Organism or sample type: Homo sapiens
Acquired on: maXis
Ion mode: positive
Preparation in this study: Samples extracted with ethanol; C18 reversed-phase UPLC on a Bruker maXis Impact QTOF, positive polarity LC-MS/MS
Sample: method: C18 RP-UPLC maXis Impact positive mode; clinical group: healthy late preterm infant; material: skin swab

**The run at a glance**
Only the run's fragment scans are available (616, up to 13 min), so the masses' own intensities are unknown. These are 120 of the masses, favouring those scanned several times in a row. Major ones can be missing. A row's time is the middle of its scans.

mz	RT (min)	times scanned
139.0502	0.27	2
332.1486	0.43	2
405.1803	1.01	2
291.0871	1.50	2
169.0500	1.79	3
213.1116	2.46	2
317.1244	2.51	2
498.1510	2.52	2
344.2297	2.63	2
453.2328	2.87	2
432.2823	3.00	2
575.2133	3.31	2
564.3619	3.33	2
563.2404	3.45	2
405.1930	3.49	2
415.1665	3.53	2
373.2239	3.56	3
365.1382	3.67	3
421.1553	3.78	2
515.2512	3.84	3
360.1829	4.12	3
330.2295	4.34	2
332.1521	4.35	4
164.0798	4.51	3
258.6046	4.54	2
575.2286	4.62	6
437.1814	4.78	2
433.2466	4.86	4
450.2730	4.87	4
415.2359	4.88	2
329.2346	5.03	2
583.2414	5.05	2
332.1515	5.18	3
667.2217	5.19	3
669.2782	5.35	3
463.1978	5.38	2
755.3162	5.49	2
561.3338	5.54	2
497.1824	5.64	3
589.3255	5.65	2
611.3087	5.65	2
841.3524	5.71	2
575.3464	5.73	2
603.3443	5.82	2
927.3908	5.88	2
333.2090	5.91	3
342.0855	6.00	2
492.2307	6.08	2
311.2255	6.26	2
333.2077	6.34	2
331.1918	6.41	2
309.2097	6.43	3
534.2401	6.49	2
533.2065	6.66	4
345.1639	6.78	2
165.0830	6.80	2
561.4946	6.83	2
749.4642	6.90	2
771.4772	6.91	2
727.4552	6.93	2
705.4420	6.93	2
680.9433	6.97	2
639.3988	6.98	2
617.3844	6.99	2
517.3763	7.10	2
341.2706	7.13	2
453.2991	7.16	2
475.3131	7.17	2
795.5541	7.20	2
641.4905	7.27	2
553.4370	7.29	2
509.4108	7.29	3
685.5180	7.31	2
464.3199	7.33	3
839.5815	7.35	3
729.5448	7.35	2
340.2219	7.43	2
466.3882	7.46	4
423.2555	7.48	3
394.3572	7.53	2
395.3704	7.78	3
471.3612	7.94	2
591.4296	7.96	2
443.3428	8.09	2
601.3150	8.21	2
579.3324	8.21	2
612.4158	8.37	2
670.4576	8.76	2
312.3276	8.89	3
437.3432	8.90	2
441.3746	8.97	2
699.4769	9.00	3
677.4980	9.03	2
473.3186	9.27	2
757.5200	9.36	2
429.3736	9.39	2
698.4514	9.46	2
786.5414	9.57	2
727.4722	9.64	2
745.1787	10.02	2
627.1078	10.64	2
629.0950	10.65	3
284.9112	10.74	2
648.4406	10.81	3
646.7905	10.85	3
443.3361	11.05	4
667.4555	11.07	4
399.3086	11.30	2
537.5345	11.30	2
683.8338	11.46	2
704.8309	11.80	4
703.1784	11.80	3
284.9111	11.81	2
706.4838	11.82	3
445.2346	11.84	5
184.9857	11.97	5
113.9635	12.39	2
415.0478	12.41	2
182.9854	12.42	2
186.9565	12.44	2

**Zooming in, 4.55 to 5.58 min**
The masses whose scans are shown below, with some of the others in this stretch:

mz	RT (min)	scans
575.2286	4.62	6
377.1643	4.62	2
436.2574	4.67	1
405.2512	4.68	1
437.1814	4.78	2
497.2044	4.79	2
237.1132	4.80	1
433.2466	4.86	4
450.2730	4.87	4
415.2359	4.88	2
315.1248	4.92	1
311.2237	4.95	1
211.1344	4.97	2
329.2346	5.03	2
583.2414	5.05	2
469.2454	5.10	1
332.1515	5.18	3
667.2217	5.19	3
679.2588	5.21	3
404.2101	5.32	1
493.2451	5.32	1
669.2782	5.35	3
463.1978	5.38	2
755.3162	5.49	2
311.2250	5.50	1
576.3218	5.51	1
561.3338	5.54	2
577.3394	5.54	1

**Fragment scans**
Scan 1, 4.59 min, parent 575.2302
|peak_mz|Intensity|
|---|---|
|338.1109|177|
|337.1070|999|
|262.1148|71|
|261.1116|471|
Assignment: Ion formula probably C31H36NaO9+. Estimated probability 0.60.

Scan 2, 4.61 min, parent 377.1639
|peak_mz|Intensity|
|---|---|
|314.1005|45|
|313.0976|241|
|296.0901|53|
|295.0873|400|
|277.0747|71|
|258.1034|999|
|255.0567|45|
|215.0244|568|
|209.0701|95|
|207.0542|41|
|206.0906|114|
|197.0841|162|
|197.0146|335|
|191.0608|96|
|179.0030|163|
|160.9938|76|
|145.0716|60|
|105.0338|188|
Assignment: Ranked ion formulas (unconfirmed): C18H25N4O3S+ 0.16. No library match.

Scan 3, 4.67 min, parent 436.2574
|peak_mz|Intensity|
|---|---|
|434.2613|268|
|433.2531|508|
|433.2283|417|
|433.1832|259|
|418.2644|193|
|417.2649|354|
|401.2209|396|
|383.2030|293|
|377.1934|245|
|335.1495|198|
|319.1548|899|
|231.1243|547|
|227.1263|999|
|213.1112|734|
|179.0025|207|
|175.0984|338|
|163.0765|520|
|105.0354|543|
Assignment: Ion formula probably C20H38NO9+.
Fragment ions: 105.0354 C7H5O+ | 163.0765 C10H11O2+ | 175.0984 C8H15O4+ | 213.1112 C11H17O4+ | 227.1263 C12H19O4+ | 231.1243 C11H19O5+ | 319.1548 C18H23O5+ | 383.2030 C20H31O7+ | 401.2209 C20H33O8+

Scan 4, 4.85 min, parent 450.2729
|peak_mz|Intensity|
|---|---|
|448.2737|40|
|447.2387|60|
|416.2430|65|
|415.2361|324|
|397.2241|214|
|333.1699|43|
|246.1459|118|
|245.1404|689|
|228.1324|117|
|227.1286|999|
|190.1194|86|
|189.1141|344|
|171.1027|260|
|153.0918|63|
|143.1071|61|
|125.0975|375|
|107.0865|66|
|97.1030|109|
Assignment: Ion formula probably C21H40NO9+.
Fragment ions: 97.1030 C7H13+ | 107.0865 C8H11+ | 125.0975 C8H13O+ | 143.1071 C8H15O2+ | 153.0918 C9H13O2+ | 171.1027 C9H15O3+ | 189.1141 C9H17O4+ | 227.1286 C12H19O4+ | 245.1404 C12H21O5+ | 333.1699 C19H25O5+ | 397.2241 C21H33O7+ | 415.2361 C21H35O8+

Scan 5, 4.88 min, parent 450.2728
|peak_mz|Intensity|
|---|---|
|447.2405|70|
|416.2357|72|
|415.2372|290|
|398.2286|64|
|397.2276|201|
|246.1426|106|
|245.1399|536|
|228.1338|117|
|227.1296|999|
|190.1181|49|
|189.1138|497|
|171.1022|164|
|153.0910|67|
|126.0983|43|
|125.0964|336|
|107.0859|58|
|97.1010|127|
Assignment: The ion is C21H40NO9+. Estimated probability 1.00. Class: Glycerolipids.
Fragment ions: 97.1010 C7H13+ | 107.0859 C8H11+ | 125.0964 C8H13O+ | 153.0910 C9H13O2+ | 171.1022 C9H15O3+ | 189.1138 C9H17O4+ | 227.1296 C12H19O4+ | 245.1399 C12H21O5+ | 415.2372 C21H35O8+

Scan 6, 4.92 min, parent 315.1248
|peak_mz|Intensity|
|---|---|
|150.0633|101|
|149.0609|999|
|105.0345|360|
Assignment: [M+H]+ of C18H18O5; probably Diethylene glycol dibenzoate, O=C(OCCOCCOC(=O)c1ccccc1)c1ccccc1 or a near isomer. Estimated probability 0.89.
Fragment ions: 105.0345 C7H5O+ | 149.0609 C9H9O2+
Candidates for C18H18O5 [M+H]+, with the chance of each: Diethylene glycol dibenzoate, O=C(OCCOCCOC(=O)c1ccccc1)c1ccccc1: 0.48 | other: 0.52

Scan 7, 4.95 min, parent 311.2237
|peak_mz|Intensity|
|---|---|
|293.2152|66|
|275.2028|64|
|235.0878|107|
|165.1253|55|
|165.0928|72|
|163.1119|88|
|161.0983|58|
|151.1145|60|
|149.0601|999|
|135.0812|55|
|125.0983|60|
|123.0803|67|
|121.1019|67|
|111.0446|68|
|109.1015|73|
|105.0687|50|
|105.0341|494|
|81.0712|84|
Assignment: Ion formula probably C18H31O4+. Estimated probability 0.53.
Fragment ions: 81.0712 C6H9+ | 105.0341 C7H5O+ | 105.0687 C8H9+ | 109.1015 C8H13+ | 111.0446 C6H7O2+ | 121.1019 C9H13+ | 123.0803 C8H11O+ | 135.0812 C9H11O+ | 149.0601 C9H9O2+ | 161.0983 C11H13O+ | 163.1119 C11H15O+ | 165.0928 C10H13O2+ | 275.2028 C18H27O2+

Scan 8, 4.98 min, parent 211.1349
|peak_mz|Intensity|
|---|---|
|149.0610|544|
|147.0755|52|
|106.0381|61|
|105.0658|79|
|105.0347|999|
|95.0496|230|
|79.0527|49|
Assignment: C12H19O3+; most likely C12H18O3 as [M+H]+. No structure assigned. A better scan would help confirm this. Estimated probability 0.76.
Fragment ions: 79.0527 C6H7+ | 95.0496 C6H7O+ | 105.0347 C7H5O+ | 149.0610 C9H9O2+

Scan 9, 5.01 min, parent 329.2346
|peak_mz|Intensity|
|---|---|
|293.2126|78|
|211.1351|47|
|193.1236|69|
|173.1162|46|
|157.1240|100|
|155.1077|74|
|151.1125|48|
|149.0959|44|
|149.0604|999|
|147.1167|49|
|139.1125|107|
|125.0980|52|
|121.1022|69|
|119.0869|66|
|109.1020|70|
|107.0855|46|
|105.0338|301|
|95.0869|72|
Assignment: Tentatively the lipid FA 18:2;O3 (C18H32O5, [M+H]+). Estimated probability 0.57.
Fragment ions: 95.0869 C7H11+ | 105.0338 C7H5O+ | 107.0855 C8H11+ | 109.1020 C8H13+ | 119.0869 C9H11+ | 121.1022 C9H13+ | 125.0980 C8H13O+ | 139.1125 C9H15O+ | 147.1167 C11H15+ | 149.0604 C9H9O2+ | 149.0959 C10H13O+ | 151.1125 C10H15O+ | 155.1077 C9H15O2+ | 157.1240 C9H17O2+ | 173.1162 C9H17O3+ | 211.1351 C12H19O3+ | 293.2126 C18H29O3+

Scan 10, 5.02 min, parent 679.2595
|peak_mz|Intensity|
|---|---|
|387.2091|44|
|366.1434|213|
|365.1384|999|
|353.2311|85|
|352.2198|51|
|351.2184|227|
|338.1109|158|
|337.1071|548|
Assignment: Ranked ion formulas (unconfirmed): C33H43O15+ 0.34. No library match.

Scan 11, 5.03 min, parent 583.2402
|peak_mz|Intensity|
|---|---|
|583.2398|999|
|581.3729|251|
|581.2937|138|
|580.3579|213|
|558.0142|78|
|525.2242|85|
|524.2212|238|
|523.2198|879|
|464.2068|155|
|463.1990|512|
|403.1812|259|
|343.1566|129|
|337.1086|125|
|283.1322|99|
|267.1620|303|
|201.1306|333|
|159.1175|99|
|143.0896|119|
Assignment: Ion formula probably C26H40NaO13+. A better scan would help confirm this. Estimated probability 0.76.
Fragment ions: 159.1175 C12H15+ | 267.1620 C15H23O4+ | 337.1086 C11H22NaO10+ | 343.1566 C13H27O10+ | 403.1812 C15H31O12+ | 583.2398 C26H40NaO13+ (precursor)

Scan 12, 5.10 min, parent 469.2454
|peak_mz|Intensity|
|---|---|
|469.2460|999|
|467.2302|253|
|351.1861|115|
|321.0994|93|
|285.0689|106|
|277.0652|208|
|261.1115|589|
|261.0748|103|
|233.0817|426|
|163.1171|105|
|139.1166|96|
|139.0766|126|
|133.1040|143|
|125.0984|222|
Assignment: Ion formula probably C22H38NaO9+. This ion alone may not settle the call.

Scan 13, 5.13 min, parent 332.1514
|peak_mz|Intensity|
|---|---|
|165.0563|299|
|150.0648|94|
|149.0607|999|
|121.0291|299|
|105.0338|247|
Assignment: [M+NH4]+ of C18H18O5, probably Diethylene glycol dibenzoate, O=C(OCCOCCOC(=O)c1ccccc1)c1ccccc1. Estimated probability 0.81. Class: Benzene and substituted derivatives. A better scan would help confirm this.
Fragment ions: 105.0338 C7H5O+ benzoyl | 121.0291 C7H5O2+ | 149.0607 C9H9O2+ | 165.0563 C9H9O3+
Candidates for C18H18O5 [M+NH4]+, with the chance of each: Diethylene glycol dibenzoate, O=C(OCCOCCOC(=O)c1ccccc1)c1ccccc1: 0.81 | other: 0.19

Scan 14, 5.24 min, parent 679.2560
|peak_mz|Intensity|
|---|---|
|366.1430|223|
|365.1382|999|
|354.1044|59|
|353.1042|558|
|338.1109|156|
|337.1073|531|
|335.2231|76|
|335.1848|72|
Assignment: Ranked ion formulas (unconfirmed): C33H43O15+ 0.22; C40H39O10+ 0.12. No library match.

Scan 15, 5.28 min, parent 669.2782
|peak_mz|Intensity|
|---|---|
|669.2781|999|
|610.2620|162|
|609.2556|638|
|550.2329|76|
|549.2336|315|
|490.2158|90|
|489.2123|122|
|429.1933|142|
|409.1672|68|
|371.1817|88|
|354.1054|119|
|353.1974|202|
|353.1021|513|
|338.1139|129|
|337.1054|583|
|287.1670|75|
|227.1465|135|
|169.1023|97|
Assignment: Ion formula probably C30H46NaO15+. Estimated probability 0.69.
Fragment ions: 169.1023 C13H13+ | 287.1670 C18H23O3+ | 489.2123 C24H34NaO9+ | 669.2781 C30H46NaO15+ (precursor)

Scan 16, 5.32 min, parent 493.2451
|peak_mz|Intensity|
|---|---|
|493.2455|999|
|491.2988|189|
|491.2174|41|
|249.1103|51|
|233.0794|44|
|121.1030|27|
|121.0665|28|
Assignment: Ion formula probably C24H38NaO9+. A better scan would help confirm this.

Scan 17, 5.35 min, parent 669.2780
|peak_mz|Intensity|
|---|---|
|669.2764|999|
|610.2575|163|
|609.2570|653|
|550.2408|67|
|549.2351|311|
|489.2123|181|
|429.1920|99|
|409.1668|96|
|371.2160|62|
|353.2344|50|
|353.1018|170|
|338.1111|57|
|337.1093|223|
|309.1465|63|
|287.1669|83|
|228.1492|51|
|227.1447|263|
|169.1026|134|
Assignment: Ion formula probably C30H46NaO15+. A better scan would help confirm this. Estimated probability 0.72.
Fragment ions: 169.1026 C13H13+ | 227.1447 C16H19O+ | 287.1669 C18H23O3+ | 371.2160 C21H32NaO4+ | 429.1920 C22H30NaO7+ | 489.2123 C24H34NaO9+ | 669.2764 C30H46NaO15+ (precursor)

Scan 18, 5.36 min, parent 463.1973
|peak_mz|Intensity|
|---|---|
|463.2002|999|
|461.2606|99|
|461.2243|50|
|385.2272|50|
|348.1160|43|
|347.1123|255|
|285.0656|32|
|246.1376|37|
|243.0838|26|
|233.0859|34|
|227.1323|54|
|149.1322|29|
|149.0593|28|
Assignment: Ion formula probably C22H32NaO9+. A better scan would help confirm this. Estimated probability 0.78.
Fragment ions: 347.1123 C16H20NaO7+ | 463.2002 C22H32NaO9+ (precursor)

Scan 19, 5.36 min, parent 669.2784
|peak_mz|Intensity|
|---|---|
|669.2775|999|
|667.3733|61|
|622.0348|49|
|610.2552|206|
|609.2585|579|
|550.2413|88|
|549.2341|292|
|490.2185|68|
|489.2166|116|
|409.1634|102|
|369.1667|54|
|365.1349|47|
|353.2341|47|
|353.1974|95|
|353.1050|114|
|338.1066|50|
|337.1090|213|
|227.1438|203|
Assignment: Ion formula probably C30H46NaO15+. Estimated probability 0.69.
Fragment ions: 227.1438 C16H19O+ | 369.1667 C20H26NaO5+ | 489.2166 C19H37O14+ | 669.2775 C30H46NaO15+ (precursor)

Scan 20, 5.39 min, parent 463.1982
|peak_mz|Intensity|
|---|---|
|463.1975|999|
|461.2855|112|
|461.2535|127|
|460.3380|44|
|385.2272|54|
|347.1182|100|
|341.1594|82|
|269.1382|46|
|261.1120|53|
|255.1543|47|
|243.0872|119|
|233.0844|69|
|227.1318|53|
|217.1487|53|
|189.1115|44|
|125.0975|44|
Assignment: Ion formula probably C22H32NaO9+. A better scan would help confirm this.

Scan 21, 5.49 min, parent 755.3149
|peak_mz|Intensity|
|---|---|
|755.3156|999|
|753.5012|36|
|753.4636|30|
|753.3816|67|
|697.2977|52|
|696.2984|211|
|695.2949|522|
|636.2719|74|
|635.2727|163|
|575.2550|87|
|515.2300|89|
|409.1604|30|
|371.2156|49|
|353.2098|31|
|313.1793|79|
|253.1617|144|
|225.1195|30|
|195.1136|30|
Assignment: Ion formula probably C34H52NaO17+. Estimated probability 0.67.
Fragment ions: 253.1617 C18H21O+ | 371.2156 C21H32NaO4+ | 755.3156 C34H52NaO17+ (precursor)

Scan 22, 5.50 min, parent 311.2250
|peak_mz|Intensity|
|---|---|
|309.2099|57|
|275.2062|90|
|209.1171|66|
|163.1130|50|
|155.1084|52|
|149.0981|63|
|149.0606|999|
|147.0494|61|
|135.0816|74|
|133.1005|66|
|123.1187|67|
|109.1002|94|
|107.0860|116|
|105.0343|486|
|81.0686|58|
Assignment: C18H31O4+; most likely C18H30O4 as [M+H]+. No structure assigned. Estimated probability 0.71.
Fragment ions: 81.0686 C6H9+ | 105.0343 C7H5O+ | 107.0860 C8H11+ | 109.1002 C8H13+ | 123.1187 C9H15+ | 133.1005 C10H13+ | 135.0816 C9H11O+ | 149.0606 C9H9O2+ | 149.0981 C10H13O+ | 155.1084 C9H15O2+ | 163.1130 C11H15O+ | 209.1171 C12H17O3+

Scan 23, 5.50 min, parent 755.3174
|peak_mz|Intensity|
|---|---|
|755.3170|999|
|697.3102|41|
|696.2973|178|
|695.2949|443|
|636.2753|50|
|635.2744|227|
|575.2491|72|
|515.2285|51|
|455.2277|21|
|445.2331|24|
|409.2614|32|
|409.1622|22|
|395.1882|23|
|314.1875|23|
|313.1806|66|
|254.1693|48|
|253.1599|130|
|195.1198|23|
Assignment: Losses from the precursor: C2H4O2 to 695.2949, C6H12O6 to 575.2491. Ranked ion formulas (unconfirmed): C30H51N4O18+ 0.09. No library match.

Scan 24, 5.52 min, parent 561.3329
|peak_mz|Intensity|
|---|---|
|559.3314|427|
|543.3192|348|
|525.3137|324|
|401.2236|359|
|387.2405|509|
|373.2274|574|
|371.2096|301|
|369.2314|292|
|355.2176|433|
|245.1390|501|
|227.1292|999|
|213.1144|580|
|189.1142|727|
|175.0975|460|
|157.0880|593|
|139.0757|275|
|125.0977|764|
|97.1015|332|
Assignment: Ion formula probably C28H49O11+.
Fragment ions: 97.1015 C7H13+ | 125.0977 C8H13O+ | 139.0757 C8H11O2+ | 157.0880 C8H13O3+ | 175.0975 C8H15O4+ | 189.1142 C9H17O4+ | 213.1144 C11H17O4+ | 227.1292 C12H19O4+ | 245.1390 C12H21O5+ | 369.2314 C20H33O6+ | 371.2096 C19H31O7+ | 387.2405 C20H35O7+ | 543.3192 C28H47O10+

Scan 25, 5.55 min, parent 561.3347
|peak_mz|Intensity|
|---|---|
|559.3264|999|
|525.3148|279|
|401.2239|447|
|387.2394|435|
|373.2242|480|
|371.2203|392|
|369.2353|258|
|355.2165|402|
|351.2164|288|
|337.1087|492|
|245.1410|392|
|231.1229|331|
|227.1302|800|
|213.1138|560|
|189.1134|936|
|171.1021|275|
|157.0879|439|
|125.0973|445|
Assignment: Losses from the precursor: 2 H2O to 525.3148. Ranked ion formulas (unconfirmed): C31H49N2O5S+ 0.20. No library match.

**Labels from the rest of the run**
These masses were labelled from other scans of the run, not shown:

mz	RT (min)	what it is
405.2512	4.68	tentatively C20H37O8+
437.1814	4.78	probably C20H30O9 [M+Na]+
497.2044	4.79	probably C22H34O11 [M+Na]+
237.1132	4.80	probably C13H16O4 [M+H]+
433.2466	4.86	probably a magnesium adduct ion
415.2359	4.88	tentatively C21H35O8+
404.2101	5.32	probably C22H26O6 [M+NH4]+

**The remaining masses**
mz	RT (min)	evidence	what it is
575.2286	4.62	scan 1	tentatively C31H36NaO9+
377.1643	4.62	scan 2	unknown
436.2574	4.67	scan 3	tentatively C20H38NO9+
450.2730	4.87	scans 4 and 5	tentatively C21H40NO9+
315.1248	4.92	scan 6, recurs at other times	likely Diethylene glycol dibenzoate or an isomer, C18H18O5 [M+H]+, usually a lab contaminant (perhaps background, or a peak's tail)
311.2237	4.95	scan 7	tentatively C18H31O4+
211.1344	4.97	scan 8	probably C12H18O3 [M+H]+
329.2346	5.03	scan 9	tentatively FA 18:2;O3, C18H32O5 [M+H]+
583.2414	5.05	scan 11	tentatively C26H40NaO13+
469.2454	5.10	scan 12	tentatively C22H38NaO9+
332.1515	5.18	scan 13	likely Diethylene glycol dibenzoate, C18H18O5 [M+NH4]+, usually a lab contaminant
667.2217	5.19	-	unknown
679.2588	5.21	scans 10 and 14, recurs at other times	unknown (perhaps background, or a peak's tail)
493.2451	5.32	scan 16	tentatively C24H38NaO9+
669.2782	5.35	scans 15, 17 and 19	tentatively C30H46NaO15+
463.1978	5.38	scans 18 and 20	tentatively C22H32NaO9+
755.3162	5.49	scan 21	tentatively C34H52NaO17+
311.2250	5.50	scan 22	probably C18H30O4 [M+H]+
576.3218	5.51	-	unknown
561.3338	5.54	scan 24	tentatively C28H49O11+
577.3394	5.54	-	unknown